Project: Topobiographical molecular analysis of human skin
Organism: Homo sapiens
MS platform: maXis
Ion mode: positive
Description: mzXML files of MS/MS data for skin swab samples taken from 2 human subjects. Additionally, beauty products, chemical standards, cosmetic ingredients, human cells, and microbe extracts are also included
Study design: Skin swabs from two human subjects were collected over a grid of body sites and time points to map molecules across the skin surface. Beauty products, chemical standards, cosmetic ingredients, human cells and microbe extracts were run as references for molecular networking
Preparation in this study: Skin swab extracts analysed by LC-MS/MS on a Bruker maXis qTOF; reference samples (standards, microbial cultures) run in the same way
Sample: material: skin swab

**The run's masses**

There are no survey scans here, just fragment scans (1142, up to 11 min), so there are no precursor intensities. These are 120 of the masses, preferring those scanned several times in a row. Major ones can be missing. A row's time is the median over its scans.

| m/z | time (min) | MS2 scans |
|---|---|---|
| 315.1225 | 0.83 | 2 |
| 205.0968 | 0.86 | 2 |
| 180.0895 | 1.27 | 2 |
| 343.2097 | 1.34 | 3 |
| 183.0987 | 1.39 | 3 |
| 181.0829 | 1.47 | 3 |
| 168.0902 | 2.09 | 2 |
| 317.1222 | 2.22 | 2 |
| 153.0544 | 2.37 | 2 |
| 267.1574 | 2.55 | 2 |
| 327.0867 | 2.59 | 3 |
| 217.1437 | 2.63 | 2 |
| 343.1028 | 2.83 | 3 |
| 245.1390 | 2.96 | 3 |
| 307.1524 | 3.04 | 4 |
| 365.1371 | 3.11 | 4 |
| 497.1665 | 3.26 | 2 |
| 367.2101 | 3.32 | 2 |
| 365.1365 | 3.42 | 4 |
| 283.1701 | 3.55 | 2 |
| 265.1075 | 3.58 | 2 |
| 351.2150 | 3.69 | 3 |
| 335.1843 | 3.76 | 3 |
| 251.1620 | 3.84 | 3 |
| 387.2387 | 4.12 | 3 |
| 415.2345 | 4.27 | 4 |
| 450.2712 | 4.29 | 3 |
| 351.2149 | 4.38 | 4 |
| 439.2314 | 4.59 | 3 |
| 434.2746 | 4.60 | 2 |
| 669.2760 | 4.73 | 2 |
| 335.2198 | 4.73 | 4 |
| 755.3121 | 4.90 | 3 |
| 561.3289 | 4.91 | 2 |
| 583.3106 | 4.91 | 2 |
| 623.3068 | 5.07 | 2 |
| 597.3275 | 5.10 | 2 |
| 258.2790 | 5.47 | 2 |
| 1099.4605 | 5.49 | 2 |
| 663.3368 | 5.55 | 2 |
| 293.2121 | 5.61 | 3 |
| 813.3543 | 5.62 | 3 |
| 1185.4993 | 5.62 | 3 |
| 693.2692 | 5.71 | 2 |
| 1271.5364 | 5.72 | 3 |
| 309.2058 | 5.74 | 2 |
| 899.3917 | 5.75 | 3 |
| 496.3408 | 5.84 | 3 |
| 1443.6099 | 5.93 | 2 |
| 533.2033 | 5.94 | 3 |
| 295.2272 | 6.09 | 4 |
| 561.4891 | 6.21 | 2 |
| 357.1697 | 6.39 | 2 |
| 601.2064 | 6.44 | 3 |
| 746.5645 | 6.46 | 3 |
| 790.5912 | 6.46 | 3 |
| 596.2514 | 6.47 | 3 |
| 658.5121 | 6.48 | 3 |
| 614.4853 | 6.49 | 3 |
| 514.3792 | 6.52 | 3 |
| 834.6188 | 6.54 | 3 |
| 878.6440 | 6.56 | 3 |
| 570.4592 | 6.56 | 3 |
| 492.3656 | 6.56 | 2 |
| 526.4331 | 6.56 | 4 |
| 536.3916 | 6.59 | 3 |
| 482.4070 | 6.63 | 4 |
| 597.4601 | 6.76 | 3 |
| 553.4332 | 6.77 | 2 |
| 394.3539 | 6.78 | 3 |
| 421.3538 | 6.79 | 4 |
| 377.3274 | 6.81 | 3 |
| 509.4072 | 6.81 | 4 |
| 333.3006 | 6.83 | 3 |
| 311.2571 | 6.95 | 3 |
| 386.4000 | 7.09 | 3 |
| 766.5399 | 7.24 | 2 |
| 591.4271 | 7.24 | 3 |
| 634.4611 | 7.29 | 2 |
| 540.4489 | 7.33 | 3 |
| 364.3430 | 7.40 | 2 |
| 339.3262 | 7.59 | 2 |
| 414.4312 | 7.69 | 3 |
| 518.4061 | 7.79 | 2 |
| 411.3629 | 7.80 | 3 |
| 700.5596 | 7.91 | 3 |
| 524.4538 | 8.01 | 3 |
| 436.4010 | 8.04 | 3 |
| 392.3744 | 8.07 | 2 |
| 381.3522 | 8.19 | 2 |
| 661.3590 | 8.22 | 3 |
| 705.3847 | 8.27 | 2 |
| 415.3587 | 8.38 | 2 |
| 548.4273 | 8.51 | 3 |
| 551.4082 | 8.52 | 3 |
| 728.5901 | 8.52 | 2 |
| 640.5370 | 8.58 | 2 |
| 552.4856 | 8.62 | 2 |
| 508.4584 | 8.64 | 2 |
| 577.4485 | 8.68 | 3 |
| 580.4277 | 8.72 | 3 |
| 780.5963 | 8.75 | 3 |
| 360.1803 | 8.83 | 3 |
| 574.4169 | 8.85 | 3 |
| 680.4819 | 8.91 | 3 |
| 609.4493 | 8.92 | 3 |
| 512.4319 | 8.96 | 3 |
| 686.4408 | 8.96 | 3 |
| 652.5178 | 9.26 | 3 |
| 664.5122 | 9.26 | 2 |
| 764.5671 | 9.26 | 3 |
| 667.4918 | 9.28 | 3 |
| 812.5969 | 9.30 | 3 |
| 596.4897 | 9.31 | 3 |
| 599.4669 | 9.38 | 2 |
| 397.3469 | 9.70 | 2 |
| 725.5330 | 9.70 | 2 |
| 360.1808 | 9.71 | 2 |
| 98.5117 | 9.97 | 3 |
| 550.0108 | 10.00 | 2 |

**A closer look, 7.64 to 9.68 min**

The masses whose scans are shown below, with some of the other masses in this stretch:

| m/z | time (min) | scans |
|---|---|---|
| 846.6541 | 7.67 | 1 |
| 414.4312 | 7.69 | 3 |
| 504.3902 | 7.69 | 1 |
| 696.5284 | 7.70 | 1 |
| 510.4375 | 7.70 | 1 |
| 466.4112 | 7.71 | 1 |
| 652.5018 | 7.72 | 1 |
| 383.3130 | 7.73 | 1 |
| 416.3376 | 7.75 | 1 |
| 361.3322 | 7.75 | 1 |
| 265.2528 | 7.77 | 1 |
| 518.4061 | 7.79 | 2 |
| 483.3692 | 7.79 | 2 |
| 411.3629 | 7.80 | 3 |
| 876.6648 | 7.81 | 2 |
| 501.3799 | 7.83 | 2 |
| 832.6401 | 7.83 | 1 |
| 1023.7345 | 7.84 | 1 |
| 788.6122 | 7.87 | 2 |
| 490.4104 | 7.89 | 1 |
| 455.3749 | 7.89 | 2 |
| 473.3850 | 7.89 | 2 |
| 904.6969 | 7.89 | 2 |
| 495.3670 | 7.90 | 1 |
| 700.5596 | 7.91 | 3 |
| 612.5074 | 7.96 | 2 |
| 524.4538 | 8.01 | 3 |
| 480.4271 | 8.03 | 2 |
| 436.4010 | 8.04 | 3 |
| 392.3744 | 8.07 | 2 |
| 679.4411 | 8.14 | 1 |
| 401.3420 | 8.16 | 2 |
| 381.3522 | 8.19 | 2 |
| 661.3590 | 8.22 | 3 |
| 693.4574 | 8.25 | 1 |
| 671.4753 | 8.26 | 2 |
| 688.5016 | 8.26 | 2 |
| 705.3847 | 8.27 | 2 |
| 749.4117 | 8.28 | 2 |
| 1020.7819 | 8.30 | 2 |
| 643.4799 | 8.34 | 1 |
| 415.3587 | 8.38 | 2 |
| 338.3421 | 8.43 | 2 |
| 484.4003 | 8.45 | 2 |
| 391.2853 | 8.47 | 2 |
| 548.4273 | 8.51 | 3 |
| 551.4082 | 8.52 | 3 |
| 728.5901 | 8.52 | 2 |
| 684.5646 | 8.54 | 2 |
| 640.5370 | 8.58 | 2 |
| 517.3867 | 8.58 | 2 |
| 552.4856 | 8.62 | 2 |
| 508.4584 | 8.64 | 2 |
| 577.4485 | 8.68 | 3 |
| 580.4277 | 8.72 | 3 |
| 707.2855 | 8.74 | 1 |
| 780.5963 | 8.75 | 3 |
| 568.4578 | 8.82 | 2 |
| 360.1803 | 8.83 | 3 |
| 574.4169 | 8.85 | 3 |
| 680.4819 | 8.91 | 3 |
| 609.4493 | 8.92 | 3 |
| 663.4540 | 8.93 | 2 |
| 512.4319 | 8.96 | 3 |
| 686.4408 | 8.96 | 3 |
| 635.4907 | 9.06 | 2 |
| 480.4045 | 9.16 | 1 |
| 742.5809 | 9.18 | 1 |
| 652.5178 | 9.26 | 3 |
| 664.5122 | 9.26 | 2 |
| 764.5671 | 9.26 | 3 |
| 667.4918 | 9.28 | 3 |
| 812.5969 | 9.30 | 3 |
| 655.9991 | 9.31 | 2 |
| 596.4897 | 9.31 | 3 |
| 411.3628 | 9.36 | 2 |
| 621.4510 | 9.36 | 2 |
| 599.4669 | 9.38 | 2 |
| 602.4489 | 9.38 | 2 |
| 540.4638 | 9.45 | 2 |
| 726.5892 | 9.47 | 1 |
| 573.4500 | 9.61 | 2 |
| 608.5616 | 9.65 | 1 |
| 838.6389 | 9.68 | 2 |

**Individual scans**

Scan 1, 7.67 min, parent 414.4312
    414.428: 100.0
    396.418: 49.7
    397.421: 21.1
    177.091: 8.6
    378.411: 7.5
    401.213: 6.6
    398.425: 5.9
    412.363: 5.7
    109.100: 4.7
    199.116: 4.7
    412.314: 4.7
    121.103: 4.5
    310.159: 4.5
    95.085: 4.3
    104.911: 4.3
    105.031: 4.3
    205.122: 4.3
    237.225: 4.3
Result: Ion formula probably C26H56NO2+. Estimated probability 0.60.
Peak formulas, by exact mass: 95.085 = C7H11+; 109.100 = C8H13+; 378.411 = C26H52N+; 396.418 = C26H54NO+; 414.428 = C26H56NO2+ (precursor)

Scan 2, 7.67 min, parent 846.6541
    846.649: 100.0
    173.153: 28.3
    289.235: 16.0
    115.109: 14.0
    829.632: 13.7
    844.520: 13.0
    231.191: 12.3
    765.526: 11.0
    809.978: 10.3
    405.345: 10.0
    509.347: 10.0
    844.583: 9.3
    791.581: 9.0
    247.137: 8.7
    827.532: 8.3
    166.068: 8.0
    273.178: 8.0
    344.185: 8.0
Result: Ion formula probably C43H92NO14+. A better scan would help confirm this.

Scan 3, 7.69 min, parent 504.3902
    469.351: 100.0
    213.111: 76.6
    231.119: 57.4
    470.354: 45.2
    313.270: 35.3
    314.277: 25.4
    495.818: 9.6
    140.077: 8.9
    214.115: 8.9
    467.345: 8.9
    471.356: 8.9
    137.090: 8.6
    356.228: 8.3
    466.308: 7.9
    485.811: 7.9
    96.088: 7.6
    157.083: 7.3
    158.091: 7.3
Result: Ion formula probably C27H54NO7+.
Peak formulas, by exact mass: 157.083 = C8H13O3+; 213.111 = C11H17O4+; 231.119 = C11H19O5+; 313.270 = C19H37O3+; 469.351 = C27H49O6+

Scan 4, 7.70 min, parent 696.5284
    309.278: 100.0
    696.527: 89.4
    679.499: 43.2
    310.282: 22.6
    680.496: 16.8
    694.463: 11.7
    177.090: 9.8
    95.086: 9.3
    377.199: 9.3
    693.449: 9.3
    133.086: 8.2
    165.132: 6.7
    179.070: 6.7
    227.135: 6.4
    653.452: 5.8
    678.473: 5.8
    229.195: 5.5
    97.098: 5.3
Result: [M+NH4]+ of C36H70O11; a weak lead is CCCCCCCCC=CCCCCCCCC(=O)OCCOCCOCCOCCOCCOCCOCCOCCOCCO or something close to it. Estimated probability 0.60. Likely class: Fatty Acyls. A better scan would help confirm this.
Peak formulas, by exact mass: 95.086 = C7H11+; 133.086 = C6H13O3+; 177.090 = C11H13O2+; 179.070 = C10H11O3+; 229.195 = C17H25+; 309.278 = C20H37O2+; 679.499 = C36H71O11+; 680.496 = C35H70NO11+; 696.527 = C36H74NO11+ (precursor)

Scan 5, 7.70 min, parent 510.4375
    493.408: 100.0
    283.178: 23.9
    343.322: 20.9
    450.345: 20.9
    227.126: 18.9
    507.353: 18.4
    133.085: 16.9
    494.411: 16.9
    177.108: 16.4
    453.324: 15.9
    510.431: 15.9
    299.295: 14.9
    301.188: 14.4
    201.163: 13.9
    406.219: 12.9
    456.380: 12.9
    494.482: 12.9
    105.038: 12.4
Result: The ion is C27H60NO7+. A better scan would help confirm this.

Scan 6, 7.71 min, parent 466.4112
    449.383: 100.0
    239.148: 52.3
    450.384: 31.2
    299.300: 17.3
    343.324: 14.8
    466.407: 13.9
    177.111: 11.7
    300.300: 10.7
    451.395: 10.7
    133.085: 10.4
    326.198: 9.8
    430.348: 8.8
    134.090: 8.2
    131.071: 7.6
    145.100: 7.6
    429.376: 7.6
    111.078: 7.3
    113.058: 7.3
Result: C25H56NO6+; most likely C25H52O6 as [M+NH4]+. No structure assigned. A better scan would help confirm this. Estimated probability 0.72.
Peak formulas, by exact mass: 113.058 = C6H9O2+; 131.071 = C6H11O3+; 145.100 = C11H13+; 239.148 = C10H23O6+; 449.383 = C25H53O6+; 466.407 = C25H56NO6+ (precursor)
Structure candidates for C25H52O6 [M+NH4]+, most likely first: CCCCCCCCCCCCCCCOCCOCCOCCOCCOCCO, p=35%; CC(C)CCCC(C)CCCC(C)CCOCCOCCOCCOCCOCCO, p=3%; something else, p=62%

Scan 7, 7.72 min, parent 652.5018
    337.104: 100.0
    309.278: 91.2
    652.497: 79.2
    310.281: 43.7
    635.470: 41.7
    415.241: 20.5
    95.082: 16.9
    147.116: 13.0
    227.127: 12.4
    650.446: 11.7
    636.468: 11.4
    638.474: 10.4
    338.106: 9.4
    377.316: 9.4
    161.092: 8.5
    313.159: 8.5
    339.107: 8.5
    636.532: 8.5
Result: The ion is C34H70NO10+. Estimated probability 0.94. Likely class: Fatty Acyls. A better scan would help confirm this.
Peak formulas, by exact mass: 147.116 = C11H15+; 227.127 = C12H19O4+; 309.278 = C20H37O2+; 635.470 = C34H67O10+; 636.468 = C33H66NO10+; 638.474 = C33H68NO10+; 652.497 = C34H70NO10+ (precursor)

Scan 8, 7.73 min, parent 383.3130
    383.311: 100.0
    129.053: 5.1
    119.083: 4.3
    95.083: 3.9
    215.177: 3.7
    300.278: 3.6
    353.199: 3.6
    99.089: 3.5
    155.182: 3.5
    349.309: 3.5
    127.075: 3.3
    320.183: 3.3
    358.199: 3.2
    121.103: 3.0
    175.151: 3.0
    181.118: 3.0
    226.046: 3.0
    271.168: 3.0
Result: The ion is C21H44NaO4+. This ion alone may not settle the call.

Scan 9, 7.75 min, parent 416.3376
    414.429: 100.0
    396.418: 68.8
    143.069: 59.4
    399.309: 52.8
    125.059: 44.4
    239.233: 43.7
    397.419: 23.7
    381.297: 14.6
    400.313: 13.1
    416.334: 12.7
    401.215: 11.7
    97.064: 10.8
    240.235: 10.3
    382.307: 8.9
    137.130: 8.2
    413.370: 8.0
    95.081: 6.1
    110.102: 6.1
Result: Ion formula probably C23H46NO5+.

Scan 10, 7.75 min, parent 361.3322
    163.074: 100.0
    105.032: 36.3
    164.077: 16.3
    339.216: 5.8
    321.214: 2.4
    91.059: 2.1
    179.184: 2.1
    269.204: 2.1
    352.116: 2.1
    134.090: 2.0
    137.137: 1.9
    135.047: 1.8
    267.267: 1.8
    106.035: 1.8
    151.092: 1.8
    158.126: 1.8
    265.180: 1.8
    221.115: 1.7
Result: Ion formula probably C21H45O4+. This ion alone may not settle the call.

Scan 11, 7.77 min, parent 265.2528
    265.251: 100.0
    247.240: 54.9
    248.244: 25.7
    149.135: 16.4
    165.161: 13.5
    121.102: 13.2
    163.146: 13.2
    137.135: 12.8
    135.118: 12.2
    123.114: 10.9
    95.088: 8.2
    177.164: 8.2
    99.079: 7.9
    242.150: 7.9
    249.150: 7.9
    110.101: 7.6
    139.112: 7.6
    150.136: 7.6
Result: The ion is C18H33O+.

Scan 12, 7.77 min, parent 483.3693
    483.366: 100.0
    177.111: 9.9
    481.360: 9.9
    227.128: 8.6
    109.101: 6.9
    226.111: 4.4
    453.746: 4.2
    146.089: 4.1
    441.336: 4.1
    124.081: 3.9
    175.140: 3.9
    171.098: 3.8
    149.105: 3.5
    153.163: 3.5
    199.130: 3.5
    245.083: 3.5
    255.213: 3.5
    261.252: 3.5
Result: Ion formula probably C28H51O6+. Possibly formed in the source.

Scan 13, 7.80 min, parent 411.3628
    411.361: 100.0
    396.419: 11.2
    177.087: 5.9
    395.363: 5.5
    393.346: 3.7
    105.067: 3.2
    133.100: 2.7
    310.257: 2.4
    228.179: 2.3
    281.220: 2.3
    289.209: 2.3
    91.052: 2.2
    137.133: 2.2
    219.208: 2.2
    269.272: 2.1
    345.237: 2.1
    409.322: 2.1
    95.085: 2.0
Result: Ion formula probably C29H47O+. This ion alone may not settle the call.

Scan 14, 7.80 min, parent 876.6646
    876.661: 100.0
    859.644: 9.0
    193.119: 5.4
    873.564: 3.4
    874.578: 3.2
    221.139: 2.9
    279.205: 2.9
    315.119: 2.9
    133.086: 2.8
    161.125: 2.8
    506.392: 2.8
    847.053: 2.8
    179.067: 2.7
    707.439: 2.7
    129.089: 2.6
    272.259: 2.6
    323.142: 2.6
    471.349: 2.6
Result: The ion is C44H94NO15+. A better scan would help confirm this.

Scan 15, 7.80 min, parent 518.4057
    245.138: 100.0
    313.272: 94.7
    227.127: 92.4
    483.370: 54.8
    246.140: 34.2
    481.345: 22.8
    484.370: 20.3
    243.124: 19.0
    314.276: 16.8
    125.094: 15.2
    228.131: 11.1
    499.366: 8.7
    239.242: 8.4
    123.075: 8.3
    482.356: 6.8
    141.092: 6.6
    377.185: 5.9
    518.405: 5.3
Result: Ion formula probably C28H56NO7+.
Peak formulas, by exact mass: 125.094 = C8H13O+; 141.092 = C8H13O2+; 227.127 = C12H19O4+; 245.138 = C12H21O5+; 313.272 = C19H37O3+; 483.370 = C28H51O6+; 518.405 = C28H56NO7+ (precursor)

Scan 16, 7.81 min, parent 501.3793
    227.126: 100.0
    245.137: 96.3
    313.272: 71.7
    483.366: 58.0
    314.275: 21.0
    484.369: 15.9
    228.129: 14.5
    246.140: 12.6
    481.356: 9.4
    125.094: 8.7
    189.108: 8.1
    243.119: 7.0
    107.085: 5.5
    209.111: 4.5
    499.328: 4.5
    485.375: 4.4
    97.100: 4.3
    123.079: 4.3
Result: Ion formula probably C28H53O7+.
Peak formulas, by exact mass: 97.100 = C7H13+; 107.085 = C8H11+; 123.079 = C8H11O+; 125.094 = C8H13O+; 227.126 = C12H19O4+; 243.119 = C12H19O5+; 245.137 = C12H21O5+; 313.272 = C19H37O3+; 483.366 = C28H51O6+

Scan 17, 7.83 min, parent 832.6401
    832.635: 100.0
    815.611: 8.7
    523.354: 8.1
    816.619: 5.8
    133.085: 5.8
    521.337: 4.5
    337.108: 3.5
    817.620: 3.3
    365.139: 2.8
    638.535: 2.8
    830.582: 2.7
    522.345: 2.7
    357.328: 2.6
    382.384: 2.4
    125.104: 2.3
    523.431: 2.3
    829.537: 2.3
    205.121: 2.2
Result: The ion is C42H90NO14+. A better scan would help confirm this.

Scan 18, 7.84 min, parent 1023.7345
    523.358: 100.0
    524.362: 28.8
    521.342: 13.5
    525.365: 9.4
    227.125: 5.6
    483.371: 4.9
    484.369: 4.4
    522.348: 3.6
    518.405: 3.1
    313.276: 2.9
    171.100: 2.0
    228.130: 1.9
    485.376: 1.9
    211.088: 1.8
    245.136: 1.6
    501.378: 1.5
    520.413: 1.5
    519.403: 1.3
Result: Ion formula probably C56H104NaO14+. Some main peaks are unassigned, so the spectrum may be mixed.

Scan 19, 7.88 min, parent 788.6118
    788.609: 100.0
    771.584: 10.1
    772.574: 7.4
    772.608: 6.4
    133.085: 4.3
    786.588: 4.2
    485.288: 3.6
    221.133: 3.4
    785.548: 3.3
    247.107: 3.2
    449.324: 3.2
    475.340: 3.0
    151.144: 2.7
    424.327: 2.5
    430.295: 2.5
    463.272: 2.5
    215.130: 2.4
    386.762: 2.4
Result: The ion is C40H86NO13+. A better scan would help confirm this.

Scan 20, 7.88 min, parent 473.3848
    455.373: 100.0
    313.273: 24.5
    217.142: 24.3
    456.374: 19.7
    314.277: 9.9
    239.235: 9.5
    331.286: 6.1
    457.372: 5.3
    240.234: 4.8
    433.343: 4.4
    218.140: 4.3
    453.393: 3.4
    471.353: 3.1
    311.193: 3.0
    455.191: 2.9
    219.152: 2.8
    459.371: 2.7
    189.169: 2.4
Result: Ion formula probably C27H53O6+.
Peak formulas, by exact mass: 217.142 = C11H21O4+; 239.235 = C16H31O+; 313.273 = C19H37O3+; 331.286 = C19H39O4+; 455.373 = C27H51O5+

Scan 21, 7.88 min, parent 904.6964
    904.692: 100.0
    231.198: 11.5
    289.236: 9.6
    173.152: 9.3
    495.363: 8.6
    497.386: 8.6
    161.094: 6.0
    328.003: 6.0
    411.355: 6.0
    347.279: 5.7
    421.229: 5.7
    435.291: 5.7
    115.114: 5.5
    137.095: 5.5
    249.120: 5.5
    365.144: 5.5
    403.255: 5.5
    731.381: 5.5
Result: Ion formula probably C46H98NO15+. This ion alone may not settle the call. Estimated probability 0.63.
Peak formulas, by exact mass: 137.095 = C9H13O+; 161.094 = C11H13O+; 173.152 = C10H21O2+; 289.236 = C16H33O4+; 347.279 = C19H39O5+; 365.144 = C15H25O10+; 497.386 = C29H53O6+; 904.692 = C46H98NO15+ (precursor)

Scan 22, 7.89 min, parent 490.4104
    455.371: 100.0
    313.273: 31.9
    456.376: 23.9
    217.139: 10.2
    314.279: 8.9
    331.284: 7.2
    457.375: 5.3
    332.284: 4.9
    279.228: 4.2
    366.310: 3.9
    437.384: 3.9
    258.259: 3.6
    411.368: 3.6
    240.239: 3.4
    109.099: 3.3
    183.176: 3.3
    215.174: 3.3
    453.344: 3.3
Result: Ion formula probably C27H56NO6+.
Peak formulas, by exact mass: 313.273 = C19H37O3+; 331.284 = C19H39O4+; 455.371 = C27H51O5+

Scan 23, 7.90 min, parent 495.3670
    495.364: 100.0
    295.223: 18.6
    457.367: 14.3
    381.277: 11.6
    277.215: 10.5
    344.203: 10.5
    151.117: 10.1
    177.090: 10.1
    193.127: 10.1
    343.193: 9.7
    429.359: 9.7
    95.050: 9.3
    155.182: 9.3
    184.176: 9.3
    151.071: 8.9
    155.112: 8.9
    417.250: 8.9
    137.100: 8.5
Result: The ion is C27H52NaO6+. This ion alone may not settle the call.

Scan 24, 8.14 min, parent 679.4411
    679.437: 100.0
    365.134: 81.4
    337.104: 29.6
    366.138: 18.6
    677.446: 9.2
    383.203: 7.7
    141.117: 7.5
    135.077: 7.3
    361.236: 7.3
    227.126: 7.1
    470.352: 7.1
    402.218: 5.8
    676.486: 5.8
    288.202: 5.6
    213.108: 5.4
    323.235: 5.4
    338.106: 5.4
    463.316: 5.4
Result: Ion formula probably C36H64NaO10+.
Peak formulas, by exact mass: 135.077 = C7H12NaO+; 213.108 = C9H18NaO4+; 679.437 = C36H64NaO10+ (precursor)

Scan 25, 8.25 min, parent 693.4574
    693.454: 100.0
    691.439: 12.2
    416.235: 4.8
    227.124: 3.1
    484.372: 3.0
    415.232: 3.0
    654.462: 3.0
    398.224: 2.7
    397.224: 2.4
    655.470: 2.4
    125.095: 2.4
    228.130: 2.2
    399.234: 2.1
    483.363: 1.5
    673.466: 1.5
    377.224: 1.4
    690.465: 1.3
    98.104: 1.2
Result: The ion is C37H66NaO10+. Estimated probability 0.93. Likely class: Glycerolipids. This ion alone may not settle the call.
Peak formulas, by exact mass: 227.124 = C10H20NaO4+; 397.224 = C21H33O7+; 693.454 = C37H66NaO10+ (precursor)

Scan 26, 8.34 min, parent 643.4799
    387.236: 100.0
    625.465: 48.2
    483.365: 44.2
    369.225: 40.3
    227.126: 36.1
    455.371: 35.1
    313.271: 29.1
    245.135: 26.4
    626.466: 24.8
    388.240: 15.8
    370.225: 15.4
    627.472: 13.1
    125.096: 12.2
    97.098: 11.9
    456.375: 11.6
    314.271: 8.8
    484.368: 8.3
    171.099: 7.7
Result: Ion formula probably C36H67O9+.
Peak formulas, by exact mass: 125.096 = C8H13O+; 171.099 = C9H15O3+; 227.126 = C12H19O4+; 245.135 = C12H21O5+; 313.271 = C19H37O3+; 369.225 = C20H33O6+; 387.236 = C20H35O7+; 455.371 = C27H51O5+; 483.365 = C28H51O6+; 625.465 = C36H65O8+

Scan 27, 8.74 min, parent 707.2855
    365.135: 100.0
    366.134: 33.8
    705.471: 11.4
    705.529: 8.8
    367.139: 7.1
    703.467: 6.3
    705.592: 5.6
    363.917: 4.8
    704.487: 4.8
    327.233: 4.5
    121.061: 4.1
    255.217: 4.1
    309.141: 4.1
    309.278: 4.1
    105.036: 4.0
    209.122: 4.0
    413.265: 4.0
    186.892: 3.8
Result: Ion formula probably C40H44NaO10+. This ion alone may not settle the call. Estimated probability 0.65.
Peak formulas, by exact mass: 121.061 = C6H10NaO+; 309.141 = C18H22NaO3+; 327.233 = C22H31O2+

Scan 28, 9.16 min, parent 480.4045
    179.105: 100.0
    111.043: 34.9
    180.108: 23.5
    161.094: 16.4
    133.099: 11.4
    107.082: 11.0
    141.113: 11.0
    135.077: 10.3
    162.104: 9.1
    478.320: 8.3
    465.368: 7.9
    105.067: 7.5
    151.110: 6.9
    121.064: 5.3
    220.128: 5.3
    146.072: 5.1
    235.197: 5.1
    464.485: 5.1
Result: Ion formula probably C29H54NO4+. Estimated probability 0.60.
Peak formulas, by exact mass: 111.043 = C6H7O2+; 121.064 = C8H9O+; 133.099 = C10H13+; 151.110 = C10H15O+; 161.094 = C11H13O+; 179.105 = C11H15O2+

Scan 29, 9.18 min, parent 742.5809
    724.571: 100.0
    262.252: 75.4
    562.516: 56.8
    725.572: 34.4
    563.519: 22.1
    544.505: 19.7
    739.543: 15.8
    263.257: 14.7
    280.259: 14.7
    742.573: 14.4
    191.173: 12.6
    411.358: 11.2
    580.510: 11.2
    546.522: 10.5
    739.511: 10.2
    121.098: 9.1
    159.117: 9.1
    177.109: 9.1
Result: C42H80NO9+; most likely C42H79NO9 as [M+H]+. No structure assigned. Estimated probability 0.75. Likely class: Sphingolipids.
Peak formulas, by exact mass: 159.117 = C12H15+; 262.252 = C18H32N+; 280.259 = C18H34NO+; 544.505 = C36H66NO2+; 546.522 = C36H68NO2+; 562.516 = C36H68NO3+; 580.510 = C39H66NO2+; 724.571 = C42H78NO8+; 742.573 = C42H80NO9+ (precursor)

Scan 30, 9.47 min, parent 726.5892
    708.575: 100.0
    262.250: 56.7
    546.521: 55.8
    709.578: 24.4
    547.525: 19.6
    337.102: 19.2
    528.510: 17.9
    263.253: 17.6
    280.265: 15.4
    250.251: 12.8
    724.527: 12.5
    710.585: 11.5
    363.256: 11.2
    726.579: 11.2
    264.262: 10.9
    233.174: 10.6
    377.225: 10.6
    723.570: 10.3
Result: Tentatively the lipid HexCer 36:2;O2 (C42H79NO8, [M+H]+). Estimated probability 0.66.
Peak formulas, by exact mass: 233.174 = C12H25O4+; 250.251 = C17H32N+; 262.250 = C18H32N+; 280.265 = C18H34NO+; 528.510 = C36H66NO+; 546.521 = C36H68NO2+; 708.575 = C42H78NO7+; 726.579 = C42H80NO8+ (precursor)

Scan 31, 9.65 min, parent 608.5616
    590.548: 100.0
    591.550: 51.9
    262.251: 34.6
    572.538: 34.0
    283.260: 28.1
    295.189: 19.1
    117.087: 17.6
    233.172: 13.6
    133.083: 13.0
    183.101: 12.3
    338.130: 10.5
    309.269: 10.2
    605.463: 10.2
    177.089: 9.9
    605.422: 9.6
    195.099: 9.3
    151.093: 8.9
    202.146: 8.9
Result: Ion formula probably C38H74NO4+. Estimated probability 0.73.
Peak formulas, by exact mass: 177.089 = C11H13O2+; 183.101 = C10H15O3+; 195.099 = C11H15O3+; 233.172 = C12H25O4+; 262.251 = C18H32N+; 283.260 = C18H35O2+; 295.189 = C17H27O4+; 572.538 = C38H70NO2+; 590.548 = C38H72NO3+

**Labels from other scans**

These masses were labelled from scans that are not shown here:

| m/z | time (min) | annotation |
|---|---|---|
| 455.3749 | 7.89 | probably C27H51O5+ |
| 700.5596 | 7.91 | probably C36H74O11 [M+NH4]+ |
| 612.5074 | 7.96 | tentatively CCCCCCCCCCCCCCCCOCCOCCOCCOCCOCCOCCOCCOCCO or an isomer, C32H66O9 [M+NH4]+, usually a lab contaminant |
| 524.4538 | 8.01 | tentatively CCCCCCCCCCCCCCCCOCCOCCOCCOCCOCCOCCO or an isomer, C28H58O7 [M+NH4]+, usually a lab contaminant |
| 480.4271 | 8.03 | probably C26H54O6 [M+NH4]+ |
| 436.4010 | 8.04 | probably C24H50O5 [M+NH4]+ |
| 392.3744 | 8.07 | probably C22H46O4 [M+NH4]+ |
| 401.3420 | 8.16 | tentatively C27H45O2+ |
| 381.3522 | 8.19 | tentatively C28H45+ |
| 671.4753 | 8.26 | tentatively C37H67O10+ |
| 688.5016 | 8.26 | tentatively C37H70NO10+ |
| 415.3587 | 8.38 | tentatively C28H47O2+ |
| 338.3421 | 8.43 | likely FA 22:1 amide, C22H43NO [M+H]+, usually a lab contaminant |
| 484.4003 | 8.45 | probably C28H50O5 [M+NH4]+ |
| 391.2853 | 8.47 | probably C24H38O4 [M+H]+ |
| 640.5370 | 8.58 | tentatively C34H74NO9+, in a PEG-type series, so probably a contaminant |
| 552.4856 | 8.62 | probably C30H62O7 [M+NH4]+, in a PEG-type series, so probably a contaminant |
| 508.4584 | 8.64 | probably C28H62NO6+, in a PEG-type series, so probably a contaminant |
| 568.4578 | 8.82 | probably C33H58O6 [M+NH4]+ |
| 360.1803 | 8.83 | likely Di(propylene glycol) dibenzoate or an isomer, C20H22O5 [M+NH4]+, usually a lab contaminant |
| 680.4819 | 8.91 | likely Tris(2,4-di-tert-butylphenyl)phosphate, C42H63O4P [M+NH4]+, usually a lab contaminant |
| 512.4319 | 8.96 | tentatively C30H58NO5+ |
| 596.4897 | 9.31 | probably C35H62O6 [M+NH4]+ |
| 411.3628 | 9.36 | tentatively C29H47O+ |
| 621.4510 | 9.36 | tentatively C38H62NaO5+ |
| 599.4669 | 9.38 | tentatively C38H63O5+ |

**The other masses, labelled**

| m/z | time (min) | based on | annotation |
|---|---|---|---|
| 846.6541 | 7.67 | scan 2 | tentatively C43H92NO14+ |
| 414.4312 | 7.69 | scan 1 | tentatively C26H56NO2+ |
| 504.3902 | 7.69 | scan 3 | tentatively C27H54NO7+ |
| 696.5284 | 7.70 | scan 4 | tentatively CCCCCCCCC=CCCCCCCCC(=O)OCCOCCOCCOCCOCCOCCOCCOCCOCCO or an isomer, C36H70O11 [M+NH4]+, usually a lab contaminant |
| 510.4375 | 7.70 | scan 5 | probably C27H60NO7+ |
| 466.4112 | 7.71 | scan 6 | probably C25H52O6 [M+NH4]+ |
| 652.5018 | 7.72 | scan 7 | probably C34H70NO10+ |
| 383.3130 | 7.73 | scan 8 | probably C21H44NaO4+ |
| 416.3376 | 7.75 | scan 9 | tentatively C23H46NO5+ |
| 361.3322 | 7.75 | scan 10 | tentatively C21H45O4+ |
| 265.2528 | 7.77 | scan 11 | probably C18H33O+ |
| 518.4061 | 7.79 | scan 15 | tentatively C28H56NO7+ |
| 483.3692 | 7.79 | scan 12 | tentatively C28H51O6+ |
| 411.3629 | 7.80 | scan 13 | tentatively C29H47O+ |
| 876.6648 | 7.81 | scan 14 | probably C44H94NO15+ |
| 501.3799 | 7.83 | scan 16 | tentatively C28H53O7+ |
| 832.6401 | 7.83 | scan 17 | probably C42H90NO14+ |
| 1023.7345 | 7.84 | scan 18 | tentatively C56H104NaO14+ (the spectrum may be mixed) |
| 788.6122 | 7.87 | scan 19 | probably C40H86NO13+ |
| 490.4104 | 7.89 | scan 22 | tentatively C27H56NO6+ |
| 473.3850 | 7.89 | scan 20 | tentatively C27H53O6+ |
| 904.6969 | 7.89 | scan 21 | tentatively C46H98NO15+ |
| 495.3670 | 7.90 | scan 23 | probably C27H52NaO6+ |
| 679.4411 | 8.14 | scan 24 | tentatively C36H64NaO10+ |
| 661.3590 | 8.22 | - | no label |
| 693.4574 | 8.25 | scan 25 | probably C37H66NaO10+ |
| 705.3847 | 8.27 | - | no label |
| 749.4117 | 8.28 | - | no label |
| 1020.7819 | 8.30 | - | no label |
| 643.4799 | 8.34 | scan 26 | tentatively C36H67O9+ |
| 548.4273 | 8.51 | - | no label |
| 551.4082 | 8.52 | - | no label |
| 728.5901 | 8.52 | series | probably an ethoxylated polymer, one of a series with steps of C2H4O |
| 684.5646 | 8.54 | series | probably an ethoxylated polymer, one of a series with steps of C2H4O |
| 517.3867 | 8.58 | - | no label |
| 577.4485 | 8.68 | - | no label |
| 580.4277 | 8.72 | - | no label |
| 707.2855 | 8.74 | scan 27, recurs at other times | tentatively C40H44NaO10+ (perhaps background, or a peak's tail) |
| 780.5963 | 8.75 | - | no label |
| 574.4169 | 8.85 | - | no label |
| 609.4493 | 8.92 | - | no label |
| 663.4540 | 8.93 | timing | probably [M+H]+ of the molecule that gives 680.4819 (likely Tris(2,4-di-tert-butylphenyl)phosphate), usually a lab contaminant |
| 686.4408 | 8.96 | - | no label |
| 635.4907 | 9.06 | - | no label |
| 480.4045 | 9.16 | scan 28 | tentatively C29H54NO4+ |
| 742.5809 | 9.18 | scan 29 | probably C42H79NO9 [M+H]+ |
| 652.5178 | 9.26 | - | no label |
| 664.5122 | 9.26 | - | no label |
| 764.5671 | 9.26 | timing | probably [M+Na]+ of the molecule that gives 742.5809 (C42H79NO9) |
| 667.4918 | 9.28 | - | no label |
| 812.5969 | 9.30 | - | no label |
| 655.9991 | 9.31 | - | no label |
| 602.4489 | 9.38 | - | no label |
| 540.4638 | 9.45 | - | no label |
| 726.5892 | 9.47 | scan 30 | tentatively HexCer 36:2;O2, C42H79NO8 [M+H]+ |
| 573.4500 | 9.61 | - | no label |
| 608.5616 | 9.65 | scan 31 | tentatively C38H74NO4+ |
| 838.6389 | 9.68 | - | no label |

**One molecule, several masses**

- At 8.91 min, 2 masses probably come from one molecule, likely Tris(2,4-di-tert-butylphenyl)phosphate (C42H63O4P), usually a lab contaminant: 680.4819 [M+NH4]+ and 663.4540 [M+H]+.
- At 9.18 min, 2 masses probably come from one molecule, C42H79NO9: 742.5809 [M+H]+ and 764.5671 [M+Na]+.